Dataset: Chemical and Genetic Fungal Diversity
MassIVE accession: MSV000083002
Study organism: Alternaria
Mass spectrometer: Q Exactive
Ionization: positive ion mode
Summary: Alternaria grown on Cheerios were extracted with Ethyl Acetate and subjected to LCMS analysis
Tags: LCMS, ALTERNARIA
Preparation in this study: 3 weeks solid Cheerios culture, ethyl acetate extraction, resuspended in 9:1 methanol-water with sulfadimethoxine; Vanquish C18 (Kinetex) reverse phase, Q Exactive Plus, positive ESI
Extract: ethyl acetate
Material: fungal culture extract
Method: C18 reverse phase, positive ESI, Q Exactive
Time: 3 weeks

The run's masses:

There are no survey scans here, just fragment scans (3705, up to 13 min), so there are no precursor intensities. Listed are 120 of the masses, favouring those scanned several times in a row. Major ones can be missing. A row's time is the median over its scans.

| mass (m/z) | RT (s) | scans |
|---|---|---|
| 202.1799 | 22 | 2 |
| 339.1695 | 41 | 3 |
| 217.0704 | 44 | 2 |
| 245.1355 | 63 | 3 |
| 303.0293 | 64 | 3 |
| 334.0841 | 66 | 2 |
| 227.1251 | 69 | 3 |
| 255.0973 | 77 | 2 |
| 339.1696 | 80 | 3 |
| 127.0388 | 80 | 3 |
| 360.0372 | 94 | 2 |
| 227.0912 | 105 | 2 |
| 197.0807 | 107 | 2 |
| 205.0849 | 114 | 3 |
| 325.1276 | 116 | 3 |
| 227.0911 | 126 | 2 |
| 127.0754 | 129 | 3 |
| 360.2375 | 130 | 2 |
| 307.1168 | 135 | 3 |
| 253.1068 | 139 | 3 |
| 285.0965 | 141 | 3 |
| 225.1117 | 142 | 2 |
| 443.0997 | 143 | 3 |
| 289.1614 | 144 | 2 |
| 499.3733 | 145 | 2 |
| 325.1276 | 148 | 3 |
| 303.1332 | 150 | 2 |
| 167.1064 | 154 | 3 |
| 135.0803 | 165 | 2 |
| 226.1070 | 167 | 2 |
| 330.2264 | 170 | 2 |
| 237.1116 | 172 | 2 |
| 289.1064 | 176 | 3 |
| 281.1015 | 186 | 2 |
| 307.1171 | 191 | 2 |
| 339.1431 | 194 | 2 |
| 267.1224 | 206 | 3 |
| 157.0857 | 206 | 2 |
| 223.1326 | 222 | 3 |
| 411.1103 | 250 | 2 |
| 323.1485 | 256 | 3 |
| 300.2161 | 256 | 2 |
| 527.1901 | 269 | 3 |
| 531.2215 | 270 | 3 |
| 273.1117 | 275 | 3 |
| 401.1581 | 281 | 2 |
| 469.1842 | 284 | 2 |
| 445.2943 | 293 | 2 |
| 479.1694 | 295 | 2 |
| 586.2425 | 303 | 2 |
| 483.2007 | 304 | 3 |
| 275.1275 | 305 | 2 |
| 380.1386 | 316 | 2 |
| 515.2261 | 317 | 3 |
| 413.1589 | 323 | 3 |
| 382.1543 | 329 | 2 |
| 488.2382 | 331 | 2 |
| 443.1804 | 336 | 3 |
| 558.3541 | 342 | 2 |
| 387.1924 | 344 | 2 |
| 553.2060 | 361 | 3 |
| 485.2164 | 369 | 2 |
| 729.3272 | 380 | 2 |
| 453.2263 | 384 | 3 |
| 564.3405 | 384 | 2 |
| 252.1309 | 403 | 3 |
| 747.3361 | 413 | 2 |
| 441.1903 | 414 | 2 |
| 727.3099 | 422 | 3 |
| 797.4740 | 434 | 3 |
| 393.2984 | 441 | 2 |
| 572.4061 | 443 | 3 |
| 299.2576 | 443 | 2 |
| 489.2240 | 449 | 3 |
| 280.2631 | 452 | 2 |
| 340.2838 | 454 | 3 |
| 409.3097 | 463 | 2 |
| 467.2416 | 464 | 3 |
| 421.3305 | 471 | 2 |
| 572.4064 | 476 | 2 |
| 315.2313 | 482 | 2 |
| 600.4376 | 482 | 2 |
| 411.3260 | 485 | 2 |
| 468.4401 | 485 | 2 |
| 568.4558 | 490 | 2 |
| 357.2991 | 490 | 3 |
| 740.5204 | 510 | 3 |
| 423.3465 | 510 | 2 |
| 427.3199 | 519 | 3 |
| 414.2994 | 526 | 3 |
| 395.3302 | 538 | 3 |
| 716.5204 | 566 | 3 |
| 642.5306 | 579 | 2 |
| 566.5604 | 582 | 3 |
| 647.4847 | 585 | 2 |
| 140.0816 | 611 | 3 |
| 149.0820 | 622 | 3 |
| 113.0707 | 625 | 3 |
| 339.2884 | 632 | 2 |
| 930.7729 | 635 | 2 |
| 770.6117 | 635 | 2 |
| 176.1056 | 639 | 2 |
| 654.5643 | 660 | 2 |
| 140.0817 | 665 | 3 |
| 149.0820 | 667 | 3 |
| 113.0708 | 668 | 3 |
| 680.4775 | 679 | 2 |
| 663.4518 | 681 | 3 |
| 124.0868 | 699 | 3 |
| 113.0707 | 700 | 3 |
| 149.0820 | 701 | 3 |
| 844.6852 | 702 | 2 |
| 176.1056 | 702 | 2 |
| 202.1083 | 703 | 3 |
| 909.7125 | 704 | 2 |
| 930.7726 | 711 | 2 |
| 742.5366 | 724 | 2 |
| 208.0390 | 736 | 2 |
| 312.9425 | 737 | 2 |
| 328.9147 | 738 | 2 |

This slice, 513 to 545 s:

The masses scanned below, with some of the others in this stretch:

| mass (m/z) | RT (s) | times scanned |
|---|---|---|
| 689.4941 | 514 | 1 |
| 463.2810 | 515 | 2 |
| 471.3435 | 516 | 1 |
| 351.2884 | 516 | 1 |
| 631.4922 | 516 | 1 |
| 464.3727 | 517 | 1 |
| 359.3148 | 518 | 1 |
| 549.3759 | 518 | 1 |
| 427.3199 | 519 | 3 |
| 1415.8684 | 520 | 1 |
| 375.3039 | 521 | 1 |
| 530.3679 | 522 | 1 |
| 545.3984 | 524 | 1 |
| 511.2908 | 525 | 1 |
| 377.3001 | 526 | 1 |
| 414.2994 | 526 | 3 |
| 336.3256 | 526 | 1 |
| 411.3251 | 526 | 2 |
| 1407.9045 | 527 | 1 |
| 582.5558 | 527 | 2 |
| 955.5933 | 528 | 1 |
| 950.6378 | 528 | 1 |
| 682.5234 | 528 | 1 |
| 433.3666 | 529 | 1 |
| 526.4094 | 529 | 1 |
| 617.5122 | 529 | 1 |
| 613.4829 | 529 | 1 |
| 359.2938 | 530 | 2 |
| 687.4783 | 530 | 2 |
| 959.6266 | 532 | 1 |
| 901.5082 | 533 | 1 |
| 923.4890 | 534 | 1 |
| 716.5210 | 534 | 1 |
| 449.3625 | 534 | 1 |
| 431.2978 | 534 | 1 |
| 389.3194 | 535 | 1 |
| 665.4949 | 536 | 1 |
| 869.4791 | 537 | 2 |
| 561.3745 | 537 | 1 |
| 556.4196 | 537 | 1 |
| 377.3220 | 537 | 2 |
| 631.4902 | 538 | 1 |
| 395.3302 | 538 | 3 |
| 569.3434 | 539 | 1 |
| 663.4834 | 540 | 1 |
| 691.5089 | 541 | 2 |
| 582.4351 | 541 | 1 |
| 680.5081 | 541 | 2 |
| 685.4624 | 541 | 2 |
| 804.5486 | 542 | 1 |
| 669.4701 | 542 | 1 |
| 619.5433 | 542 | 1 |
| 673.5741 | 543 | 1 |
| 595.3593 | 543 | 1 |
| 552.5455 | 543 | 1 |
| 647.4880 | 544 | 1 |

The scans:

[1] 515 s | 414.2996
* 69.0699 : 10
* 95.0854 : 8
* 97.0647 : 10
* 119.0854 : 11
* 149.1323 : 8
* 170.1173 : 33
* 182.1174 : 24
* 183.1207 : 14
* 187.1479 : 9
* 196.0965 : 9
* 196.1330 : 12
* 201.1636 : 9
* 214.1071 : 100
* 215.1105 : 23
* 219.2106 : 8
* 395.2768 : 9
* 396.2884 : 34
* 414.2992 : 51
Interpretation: C26H40NO3+; most likely C26H39NO3 as [M+H]+. No structure assigned.

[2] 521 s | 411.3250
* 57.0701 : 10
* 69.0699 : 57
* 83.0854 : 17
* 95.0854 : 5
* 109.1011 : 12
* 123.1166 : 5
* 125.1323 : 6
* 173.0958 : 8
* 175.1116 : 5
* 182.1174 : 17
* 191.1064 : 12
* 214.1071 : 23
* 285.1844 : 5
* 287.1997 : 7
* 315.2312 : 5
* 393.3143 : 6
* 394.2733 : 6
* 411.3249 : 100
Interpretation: C28H43O2+; most likely C28H42O2 as [M+H]+. No structure assigned. This scan alone may not settle the call. Estimated probability 0.83.
Fragment ions:
  57.0701 C4H9+
  69.0699 C5H9+
  83.0854 C6H11+
  95.0854 C7H11+
  109.1011 C8H13+
  123.1166 C9H15+
  125.1323 C9H17+
  173.0958 C12H13O+
  175.1116 C12H15O+
  191.1064 C12H15O2+
  285.1844 C19H25O2+
  287.1997 C19H27O2+
  315.2312 C21H31O2+ loss of C7H12
  393.3143 C28H41O+ loss of H2O
  411.3249 precursor
Ranked candidates:
  CC(C)C(C)C=CC(C)C1CCC2C3=C(CCC21C)C1(C)CCC(O)CC1=CC3=O as [M+H]+ (32%)
  Ergosterol peroxide, CC(C)C(C)C=CC(C)C1CCC2C1(C)CCC1C23C=CC2(CC(O)CCC12C)OO3 as [M+H-H2O]+ (4%)
  not listed (64%)

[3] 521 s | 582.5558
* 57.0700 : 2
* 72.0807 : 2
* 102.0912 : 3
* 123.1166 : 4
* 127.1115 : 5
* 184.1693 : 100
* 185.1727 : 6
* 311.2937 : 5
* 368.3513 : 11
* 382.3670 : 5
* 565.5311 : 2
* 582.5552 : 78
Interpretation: Ion formula probably C35H72N3O3+. This scan alone may not settle the call. Estimated probability 0.71.
Fragment ions:
  123.1166 C9H15+
  127.1115 C8H15O+
  184.1693 C11H22NO+
  311.2937 C20H39O2+
  368.3513 C23H46NO2+
  382.3670 C24H48NO2+
  582.5552 precursor

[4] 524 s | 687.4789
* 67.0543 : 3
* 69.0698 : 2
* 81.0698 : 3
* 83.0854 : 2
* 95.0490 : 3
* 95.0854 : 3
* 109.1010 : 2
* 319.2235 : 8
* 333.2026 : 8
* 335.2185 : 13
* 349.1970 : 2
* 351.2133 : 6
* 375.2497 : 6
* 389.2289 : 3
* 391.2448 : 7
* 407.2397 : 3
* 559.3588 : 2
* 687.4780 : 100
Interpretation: Ion formula probably C39H68NaO8+. Estimated probability 0.58.
Fragment ions:
  67.0543 C5H7+
  69.0698 C5H9+
  81.0698 C6H9+
  83.0854 C6H11+
  95.0490 C6H7O+
  95.0854 C7H11+
  109.1010 C8H13+
  319.2235 C18H32NaO3+
  333.2026 C18H30NaO4+
  335.2185 C18H32NaO4+
  349.1970 C18H30NaO5+
  351.2133 C18H32NaO5+
  375.2497 C21H36NaO4+
  389.2289 C21H34NaO5+
  391.2448 C21H36NaO5+
  407.2397 C21H36NaO6+
  559.3588 C31H52NaO7+
  687.4780 precursor

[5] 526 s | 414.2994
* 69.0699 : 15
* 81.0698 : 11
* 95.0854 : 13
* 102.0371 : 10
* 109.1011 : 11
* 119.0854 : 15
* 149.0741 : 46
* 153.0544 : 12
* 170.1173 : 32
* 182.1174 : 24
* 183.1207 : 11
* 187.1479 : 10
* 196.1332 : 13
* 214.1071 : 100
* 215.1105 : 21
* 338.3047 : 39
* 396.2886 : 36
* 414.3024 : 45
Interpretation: C26H40NO3+; most likely C26H39NO3 as [M+H]+. No structure assigned.

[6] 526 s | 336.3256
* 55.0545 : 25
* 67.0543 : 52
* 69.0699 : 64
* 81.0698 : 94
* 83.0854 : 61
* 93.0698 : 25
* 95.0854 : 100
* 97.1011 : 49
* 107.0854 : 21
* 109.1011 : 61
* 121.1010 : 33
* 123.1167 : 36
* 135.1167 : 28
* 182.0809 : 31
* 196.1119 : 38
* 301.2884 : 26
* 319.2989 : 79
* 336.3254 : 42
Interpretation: Tentatively the lipid FA 22:2 amide (C22H41NO, [M+H]+). Estimated probability 0.91.
Fragment ions:
  55.0545 C4H7+
  67.0543 C5H7+
  69.0699 C5H9+
  81.0698 C6H9+
  83.0854 C6H11+
  93.0698 C7H9+
  95.0854 C7H11+
  97.1011 C7H13+
  107.0854 C8H11+
  109.1011 C8H13+
  121.1010 C9H13+
  123.1167 C9H15+
  135.1167 C10H15+
  301.2884 C22H37+ loss of H2O + NH3
  319.2989 C22H39O+ loss of NH3
  336.3254 precursor

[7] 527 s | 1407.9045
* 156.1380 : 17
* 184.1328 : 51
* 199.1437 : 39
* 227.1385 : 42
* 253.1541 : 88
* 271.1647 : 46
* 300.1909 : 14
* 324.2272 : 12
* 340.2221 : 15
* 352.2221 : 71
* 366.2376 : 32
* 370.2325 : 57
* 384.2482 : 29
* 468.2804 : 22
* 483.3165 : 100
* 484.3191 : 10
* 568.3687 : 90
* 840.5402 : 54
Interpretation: Low-mass fragments fit 156.1380 C9H18NO+. No formula scored well. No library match.

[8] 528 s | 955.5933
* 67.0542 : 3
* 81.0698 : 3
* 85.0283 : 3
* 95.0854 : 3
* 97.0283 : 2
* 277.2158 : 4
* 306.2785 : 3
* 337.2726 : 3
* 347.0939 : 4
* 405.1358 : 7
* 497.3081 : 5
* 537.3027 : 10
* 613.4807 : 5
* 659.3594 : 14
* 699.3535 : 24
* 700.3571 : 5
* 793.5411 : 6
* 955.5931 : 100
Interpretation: Neutral losses: C6H10O5 to 793.5411. Low-mass fragments fit 97.0283 C5H5O2+, 95.0854 C7H11+, 85.0283 C4H5O2+, 81.0698 C6H9+, 67.0542 C5H7+. No formula scored well. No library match.

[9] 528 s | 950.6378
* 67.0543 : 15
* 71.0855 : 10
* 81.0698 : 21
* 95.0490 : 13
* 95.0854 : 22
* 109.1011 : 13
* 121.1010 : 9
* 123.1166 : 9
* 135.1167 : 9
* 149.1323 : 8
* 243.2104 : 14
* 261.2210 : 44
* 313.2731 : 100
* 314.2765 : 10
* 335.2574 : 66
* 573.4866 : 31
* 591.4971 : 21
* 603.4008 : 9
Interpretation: Low-mass fragments fit 149.1323 C11H17+, 135.1167 C10H15+, 123.1166 C9H15+, 121.1010 C9H13+, 109.1011 C8H13+, 95.0854 C7H11+, 95.0490 C6H7O+, 81.0698 C6H9+, 71.0855 C5H11+, 67.0543 C5H7+. No formula scored well. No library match.

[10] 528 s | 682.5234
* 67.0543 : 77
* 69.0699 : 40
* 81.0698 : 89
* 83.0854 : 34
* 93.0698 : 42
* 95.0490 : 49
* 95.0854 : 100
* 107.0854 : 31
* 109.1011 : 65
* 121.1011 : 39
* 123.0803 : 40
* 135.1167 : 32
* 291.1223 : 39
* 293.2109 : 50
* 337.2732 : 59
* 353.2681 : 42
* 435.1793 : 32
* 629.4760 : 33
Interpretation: Ion formula probably C39H72NO8+.
Fragment ions:
  67.0543 C5H7+
  69.0699 C5H9+
  81.0698 C6H9+
  83.0854 C6H11+
  93.0698 C7H9+
  95.0490 C6H7O+
  95.0854 C7H11+
  107.0854 C8H11+
  109.1011 C8H13+
  121.1011 C9H13+
  123.0803 C8H11O+
  135.1167 C10H15+
  291.1223 C16H19O5+
  293.2109 C18H29O3+
  337.2732 C21H37O3+
  353.2681 C21H37O4+
  629.4760 C39H65O6+ loss of 2 H2O + NH3

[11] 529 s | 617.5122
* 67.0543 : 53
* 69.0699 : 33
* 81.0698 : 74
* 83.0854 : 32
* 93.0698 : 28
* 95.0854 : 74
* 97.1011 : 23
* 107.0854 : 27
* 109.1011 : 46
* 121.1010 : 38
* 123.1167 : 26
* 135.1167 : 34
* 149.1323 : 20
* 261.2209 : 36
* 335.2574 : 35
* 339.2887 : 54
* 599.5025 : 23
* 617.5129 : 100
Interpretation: Ion formula probably C39H69O5+. Estimated probability 0.70.
Fragment ions:
  67.0543 C5H7+
  69.0699 C5H9+
  81.0698 C6H9+
  83.0854 C6H11+
  93.0698 C7H9+
  95.0854 C7H11+
  97.1011 C7H13+
  107.0854 C8H11+
  109.1011 C8H13+
  121.1010 C9H13+
  123.1167 C9H15+
  135.1167 C10H15+
  149.1323 C11H17+
  261.2209 C18H29O+
  335.2574 C21H35O3+
  339.2887 C21H39O3+
  599.5025 C39H67O4+ loss of H2O
  617.5129 precursor

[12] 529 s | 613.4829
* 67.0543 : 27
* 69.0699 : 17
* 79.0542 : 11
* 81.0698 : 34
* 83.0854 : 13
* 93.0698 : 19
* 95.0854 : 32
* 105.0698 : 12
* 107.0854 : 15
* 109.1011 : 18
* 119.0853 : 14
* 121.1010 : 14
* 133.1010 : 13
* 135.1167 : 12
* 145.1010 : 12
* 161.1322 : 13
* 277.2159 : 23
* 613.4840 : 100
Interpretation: Ion formula probably C39H65O5+. This scan alone may not settle the call. Estimated probability 0.77.
Fragment ions:
  67.0543 C5H7+
  69.0699 C5H9+
  79.0542 C6H7+
  81.0698 C6H9+
  83.0854 C6H11+
  93.0698 C7H9+
  95.0854 C7H11+
  105.0698 C8H9+
  107.0854 C8H11+
  109.1011 C8H13+
  119.0853 C9H11+
  121.1010 C9H13+
  133.1010 C10H13+
  135.1167 C10H15+
  145.1010 C11H13+
  161.1322 C12H17+
  277.2159 C18H29O2+
  613.4840 precursor

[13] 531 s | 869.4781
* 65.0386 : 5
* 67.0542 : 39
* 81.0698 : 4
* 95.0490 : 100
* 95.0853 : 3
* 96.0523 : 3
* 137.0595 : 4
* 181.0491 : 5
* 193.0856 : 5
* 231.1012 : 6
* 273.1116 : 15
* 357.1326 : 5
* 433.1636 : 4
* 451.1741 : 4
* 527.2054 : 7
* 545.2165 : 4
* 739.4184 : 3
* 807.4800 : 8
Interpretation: Low-mass fragments fit 95.0490 C6H7O+, 67.0542 C5H7+. No formula scored well. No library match.

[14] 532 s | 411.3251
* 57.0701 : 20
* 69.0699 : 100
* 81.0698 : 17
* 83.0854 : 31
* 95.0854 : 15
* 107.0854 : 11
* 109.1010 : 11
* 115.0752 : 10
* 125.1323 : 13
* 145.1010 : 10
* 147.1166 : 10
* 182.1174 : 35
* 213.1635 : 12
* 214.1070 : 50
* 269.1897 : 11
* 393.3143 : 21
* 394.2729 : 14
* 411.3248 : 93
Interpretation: The ion is C28H43O2+. This scan alone may not settle the call. Estimated probability 0.92.
Fragment ions:
  57.0701 C4H9+
  69.0699 C5H9+
  81.0698 C6H9+
  83.0854 C6H11+
  95.0854 C7H11+
  107.0854 C8H11+
  109.1010 C8H13+
  115.0752 C6H11O2+
  125.1323 C9H17+
  145.1010 C11H13+
  147.1166 C11H15+
  213.1635 C16H21+
  269.1897 C19H25O+
  393.3143 C28H41O+ loss of H2O
  411.3248 precursor

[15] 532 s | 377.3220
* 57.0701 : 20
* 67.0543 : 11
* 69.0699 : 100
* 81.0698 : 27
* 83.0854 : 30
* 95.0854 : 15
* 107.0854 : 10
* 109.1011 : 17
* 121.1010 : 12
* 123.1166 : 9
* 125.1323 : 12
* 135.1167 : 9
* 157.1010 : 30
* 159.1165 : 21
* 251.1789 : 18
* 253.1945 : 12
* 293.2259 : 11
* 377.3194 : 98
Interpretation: Low-mass fragments fit 159.1165 C12H15+, 157.1010 C12H13+, 135.1167 C10H15+, 125.1323 C9H17+, 123.1166 C9H15+, 121.1010 C9H13+, 109.1011 C8H13+, 107.0854 C8H11+, 95.0854 C7H11+, 83.0854 C6H11+, 81.0698 C6H9+, 69.0699 C5H9+, 67.0543 C5H7+, 57.0701 C4H9+. No formula scored well. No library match.

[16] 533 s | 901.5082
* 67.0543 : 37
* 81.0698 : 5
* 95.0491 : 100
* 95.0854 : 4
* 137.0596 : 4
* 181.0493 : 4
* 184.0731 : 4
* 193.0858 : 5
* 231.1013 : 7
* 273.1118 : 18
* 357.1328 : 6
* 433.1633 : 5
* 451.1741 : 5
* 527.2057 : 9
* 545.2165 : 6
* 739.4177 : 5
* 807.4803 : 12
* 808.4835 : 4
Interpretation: C53H73O12+; most likely C53H72O12 as [M+H]+. No structure assigned. Estimated probability 0.85.
Fragment ions:
  67.0543 C5H7+
  81.0698 C6H9+
  95.0491 C6H7O+
  95.0854 C7H11+
  137.0596 C8H9O2+
  181.0493 C9H9O4+
  193.0858 C11H13O3+
  231.1013 C14H15O3+
  273.1118 C16H17O4+
  357.1328 C20H21O6+
  433.1633 C26H25O6+
  451.1741 C26H27O7+
  527.2057 C32H31O7+
  545.2165 C32H33O8+
  739.4177 C46H59O8+
  807.4803 C51H67O8+ loss of C2H6O4

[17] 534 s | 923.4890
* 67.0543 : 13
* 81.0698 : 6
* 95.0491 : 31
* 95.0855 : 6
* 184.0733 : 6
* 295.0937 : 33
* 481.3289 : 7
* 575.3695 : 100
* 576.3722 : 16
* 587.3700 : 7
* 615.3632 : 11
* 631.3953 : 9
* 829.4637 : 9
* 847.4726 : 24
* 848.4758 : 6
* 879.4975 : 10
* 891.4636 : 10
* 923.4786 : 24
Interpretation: Appears at about the same time as scan 16, and the two masses fit one molecule, C53H72O12, as [M+H]+ there and [M+Na]+ here. The ion is then C53H72NaO12+.
Fragment ions:
  67.0543 C5H7+
  81.0698 C6H9+
  95.0491 C6H7O+
  95.0855 C7H11+
  295.0937 C16H16NaO4+
  481.3289 C29H46NaO4+
  575.3695 C35H52NaO5+
  587.3700 C36H52NaO5+
  615.3632 C37H52NaO6+
  631.3953 C38H56NaO6+
  847.4726 C51H68NaO9+ loss of C2H4O3
  891.4636 C52H68NaO11+ loss of CH4O

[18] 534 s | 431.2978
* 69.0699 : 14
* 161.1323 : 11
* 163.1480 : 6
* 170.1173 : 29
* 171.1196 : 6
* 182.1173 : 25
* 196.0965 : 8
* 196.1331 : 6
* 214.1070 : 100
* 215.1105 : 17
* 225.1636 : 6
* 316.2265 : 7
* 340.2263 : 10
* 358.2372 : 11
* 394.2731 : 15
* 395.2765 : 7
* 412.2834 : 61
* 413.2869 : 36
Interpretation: Tentatively CCC(C)c1c(O)c(C(=O)C2C3C(C)CC(C)CC3C=CC2C2(C)OC2C)c(O)n1C (C26H39NO4, [M+H]+). The selected precursor is its M+1 isotope peak. Estimated probability 0.55.

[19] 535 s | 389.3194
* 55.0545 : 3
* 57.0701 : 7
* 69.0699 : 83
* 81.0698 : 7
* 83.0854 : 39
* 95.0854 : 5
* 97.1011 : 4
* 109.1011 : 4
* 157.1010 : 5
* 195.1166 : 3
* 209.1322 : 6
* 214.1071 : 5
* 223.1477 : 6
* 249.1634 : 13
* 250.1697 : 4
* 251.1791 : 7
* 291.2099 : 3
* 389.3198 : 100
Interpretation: Ion formula probably C29H41+. Estimated probability 0.78.
Fragment ions:
  57.0701 C4H9+
  69.0699 C5H9+
  81.0698 C6H9+
  83.0854 C6H11+
  95.0854 C7H11+
  97.1011 C7H13+
  109.1011 C8H13+
  157.1010 C12H13+
  209.1322 C16H17+
  223.1477 C17H19+
  249.1634 C19H21+
  251.1791 C19H23+
  291.2099 C22H27+ loss of C7H14
  389.3198 precursor

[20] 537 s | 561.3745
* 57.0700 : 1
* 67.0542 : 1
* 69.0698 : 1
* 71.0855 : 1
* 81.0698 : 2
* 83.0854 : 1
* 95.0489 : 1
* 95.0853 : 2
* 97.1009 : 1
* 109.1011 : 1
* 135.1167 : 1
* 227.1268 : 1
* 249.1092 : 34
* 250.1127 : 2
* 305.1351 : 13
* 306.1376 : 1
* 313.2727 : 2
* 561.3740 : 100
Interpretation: Ion formula probably C31H54NaO7+. Estimated probability 0.69.
Fragment ions:
  57.0700 C4H9+
  81.0698 C6H9+
  95.0489 C6H7O+
  95.0853 C7H11+
  249.1092 C12H18NaO4+
  305.1351 C15H22NaO5+
  313.2727 C19H37O3+
  561.3740 precursor

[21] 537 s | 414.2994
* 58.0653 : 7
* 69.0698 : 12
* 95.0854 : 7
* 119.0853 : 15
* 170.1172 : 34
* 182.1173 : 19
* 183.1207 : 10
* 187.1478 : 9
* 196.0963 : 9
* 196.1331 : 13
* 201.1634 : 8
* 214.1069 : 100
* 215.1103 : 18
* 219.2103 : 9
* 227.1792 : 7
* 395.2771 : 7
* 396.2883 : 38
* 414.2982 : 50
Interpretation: C26H40NO3+; most likely C26H39NO3 as [M+H]+. No structure assigned. Estimated probability 0.99.
Fragment ions:
  58.0653 C3H8N+
  69.0698 C5H9+
  95.0854 C7H11+
  119.0853 C9H11+
  170.1172 C9H16NO2+
  182.1173 C10H16NO2+
  187.1478 C14H19+
  196.0963 C10H14NO3+
  196.1331 C11H18NO2+
  201.1634 C15H21+
  219.2103 C16H27+
  227.1792 C17H23+
  396.2883 C26H38NO2+ loss of H2O
  414.2982 precursor
Ranked candidates for C26H39NO3 [M+H]+:
  CC=C(C)C1C=CC2CC(C)CC(C)C2C1C(O)=C1C(=O)C(C(C)CC)N(C)C1=O (28%)
  Trichobotrysin E, CC=C(C)C1C(C)=CC2CCCC(C)C2C1C(O)=C1C(=O)C(C(C)CC)N(C)C1=O (17%)
  not listed (55%)

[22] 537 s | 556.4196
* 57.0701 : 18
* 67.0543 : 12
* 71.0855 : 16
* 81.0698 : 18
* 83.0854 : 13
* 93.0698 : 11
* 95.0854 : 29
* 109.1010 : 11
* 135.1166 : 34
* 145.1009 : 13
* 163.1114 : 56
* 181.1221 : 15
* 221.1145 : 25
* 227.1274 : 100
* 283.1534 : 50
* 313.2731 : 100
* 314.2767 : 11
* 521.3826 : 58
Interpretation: C31H58NO7+; most likely C31H54O7 as [M+NH4]+. No structure assigned. Estimated probability 0.98. Class: Glycerolipids.
Fragment ions:
  57.0701 C4H9+
  67.0543 C5H7+
  71.0855 C5H11+
  81.0698 C6H9+
  83.0854 C6H11+
  93.0698 C7H9+
  95.0854 C7H11+
  109.1010 C8H13+
  135.1166 C10H15+
  145.1009 C11H13+
  163.1114 C11H15O+
  181.1221 C11H17O2+
  227.1274 C12H19O4+
  283.1534 C15H23O5+
  313.2731 C19H37O3+
  521.3826 C31H53O6+ loss of H2O + NH3

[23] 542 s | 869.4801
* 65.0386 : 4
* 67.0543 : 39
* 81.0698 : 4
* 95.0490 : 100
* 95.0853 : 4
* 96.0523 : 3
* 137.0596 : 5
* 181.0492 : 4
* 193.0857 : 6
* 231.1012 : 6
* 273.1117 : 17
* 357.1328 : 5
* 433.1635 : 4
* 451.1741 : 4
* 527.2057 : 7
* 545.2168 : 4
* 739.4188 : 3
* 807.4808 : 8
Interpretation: Low-mass fragments fit 137.0596 C8H9O2+, 95.0490 C6H7O+, 67.0543 C5H7+. No formula scored well. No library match.

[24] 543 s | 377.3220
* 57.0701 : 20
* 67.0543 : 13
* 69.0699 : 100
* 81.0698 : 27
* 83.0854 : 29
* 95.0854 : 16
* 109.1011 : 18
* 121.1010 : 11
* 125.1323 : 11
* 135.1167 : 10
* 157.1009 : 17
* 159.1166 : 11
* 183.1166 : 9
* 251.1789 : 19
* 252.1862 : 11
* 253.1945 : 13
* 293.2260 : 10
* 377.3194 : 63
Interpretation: Low-mass fragments fit 159.1166 C12H15+, 157.1009 C12H13+, 135.1167 C10H15+, 125.1323 C9H17+, 121.1010 C9H13+, 109.1011 C8H13+, 95.0854 C7H11+, 83.0854 C6H11+, 81.0698 C6H9+, 69.0699 C5H9+, 67.0543 C5H7+, 57.0701 C4H9+. No formula scored well. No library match.

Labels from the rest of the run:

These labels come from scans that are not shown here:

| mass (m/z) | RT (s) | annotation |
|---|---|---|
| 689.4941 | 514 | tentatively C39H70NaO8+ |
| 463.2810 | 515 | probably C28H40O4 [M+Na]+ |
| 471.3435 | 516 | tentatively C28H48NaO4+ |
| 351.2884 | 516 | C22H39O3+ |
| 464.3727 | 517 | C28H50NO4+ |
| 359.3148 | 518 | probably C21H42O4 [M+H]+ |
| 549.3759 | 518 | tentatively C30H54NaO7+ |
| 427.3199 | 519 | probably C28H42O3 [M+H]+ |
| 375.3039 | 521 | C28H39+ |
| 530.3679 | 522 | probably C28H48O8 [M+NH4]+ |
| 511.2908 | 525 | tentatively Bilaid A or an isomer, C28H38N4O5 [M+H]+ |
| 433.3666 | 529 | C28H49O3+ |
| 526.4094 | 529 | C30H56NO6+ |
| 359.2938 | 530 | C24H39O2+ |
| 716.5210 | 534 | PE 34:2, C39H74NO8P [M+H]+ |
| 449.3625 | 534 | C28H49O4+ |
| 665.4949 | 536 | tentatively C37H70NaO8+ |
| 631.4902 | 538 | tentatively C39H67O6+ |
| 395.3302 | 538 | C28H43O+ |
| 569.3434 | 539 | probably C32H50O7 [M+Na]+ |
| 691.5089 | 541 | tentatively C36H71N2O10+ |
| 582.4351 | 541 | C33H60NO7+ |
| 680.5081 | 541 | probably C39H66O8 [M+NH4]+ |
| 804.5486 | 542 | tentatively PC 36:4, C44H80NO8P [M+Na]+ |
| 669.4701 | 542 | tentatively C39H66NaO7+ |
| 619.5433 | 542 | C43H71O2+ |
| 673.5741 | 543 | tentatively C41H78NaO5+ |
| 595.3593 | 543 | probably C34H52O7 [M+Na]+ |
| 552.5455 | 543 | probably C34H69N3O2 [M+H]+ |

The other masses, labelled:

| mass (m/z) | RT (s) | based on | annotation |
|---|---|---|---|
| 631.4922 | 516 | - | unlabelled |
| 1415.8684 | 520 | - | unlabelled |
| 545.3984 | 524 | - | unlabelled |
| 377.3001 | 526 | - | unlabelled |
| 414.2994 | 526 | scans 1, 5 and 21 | probably C26H39NO3 [M+H]+ |
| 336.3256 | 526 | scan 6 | tentatively FA 22:2 amide, C22H41NO [M+H]+, usually a lab contaminant |
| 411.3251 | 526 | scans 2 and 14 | probably C28H42O2 [M+H]+ |
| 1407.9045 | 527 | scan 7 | unlabelled |
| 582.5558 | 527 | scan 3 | tentatively C35H72N3O3+ |
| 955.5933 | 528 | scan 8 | unlabelled |
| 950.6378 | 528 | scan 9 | unlabelled |
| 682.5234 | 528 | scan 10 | tentatively C39H72NO8+ |
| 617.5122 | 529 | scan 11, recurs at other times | tentatively C39H69O5+ (perhaps background, or a peak's tail) |
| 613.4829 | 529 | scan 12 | tentatively C39H65O5+ |
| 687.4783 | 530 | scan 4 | tentatively C39H68NaO8+ |
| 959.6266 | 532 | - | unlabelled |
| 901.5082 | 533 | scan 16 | probably C53H72O12 [M+H]+ |
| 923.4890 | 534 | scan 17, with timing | probably [M+Na]+ of the molecule that gives 901.5082 (C53H72O12) |
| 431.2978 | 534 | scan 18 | perhaps an isotope peak of C26H40NO4+ |
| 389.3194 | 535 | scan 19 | tentatively C29H41+ |
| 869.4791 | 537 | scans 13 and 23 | unlabelled |
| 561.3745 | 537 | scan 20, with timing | probably [M+Na]+ of the molecule that gives 556.4196 (C31H54O7) |
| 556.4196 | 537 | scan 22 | probably C31H54O7 [M+NH4]+ |
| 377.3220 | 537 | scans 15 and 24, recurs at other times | unlabelled (perhaps background, or a peak's tail) |
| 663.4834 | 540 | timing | probably [M+H]+ of the molecule that gives 680.5081 (C39H66O8) |
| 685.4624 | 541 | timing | probably [M+Na]+ of the molecule that gives 680.5081 (C39H66O8) |
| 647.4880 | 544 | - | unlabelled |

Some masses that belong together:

- At 533 s, 2 masses probably come from one molecule, C53H72O12: 901.5082 [M+H]+ and 923.4890 [M+Na]+.
- At 537 s, 2 masses probably come from one molecule, C31H54O7: 556.4196 [M+NH4]+ and 561.3745 [M+Na]+.
- At 541 s, 3 masses probably come from one molecule, C39H66O8: 680.5081 [M+NH4]+, 663.4834 [M+H]+ and 685.4624 [M+Na]+.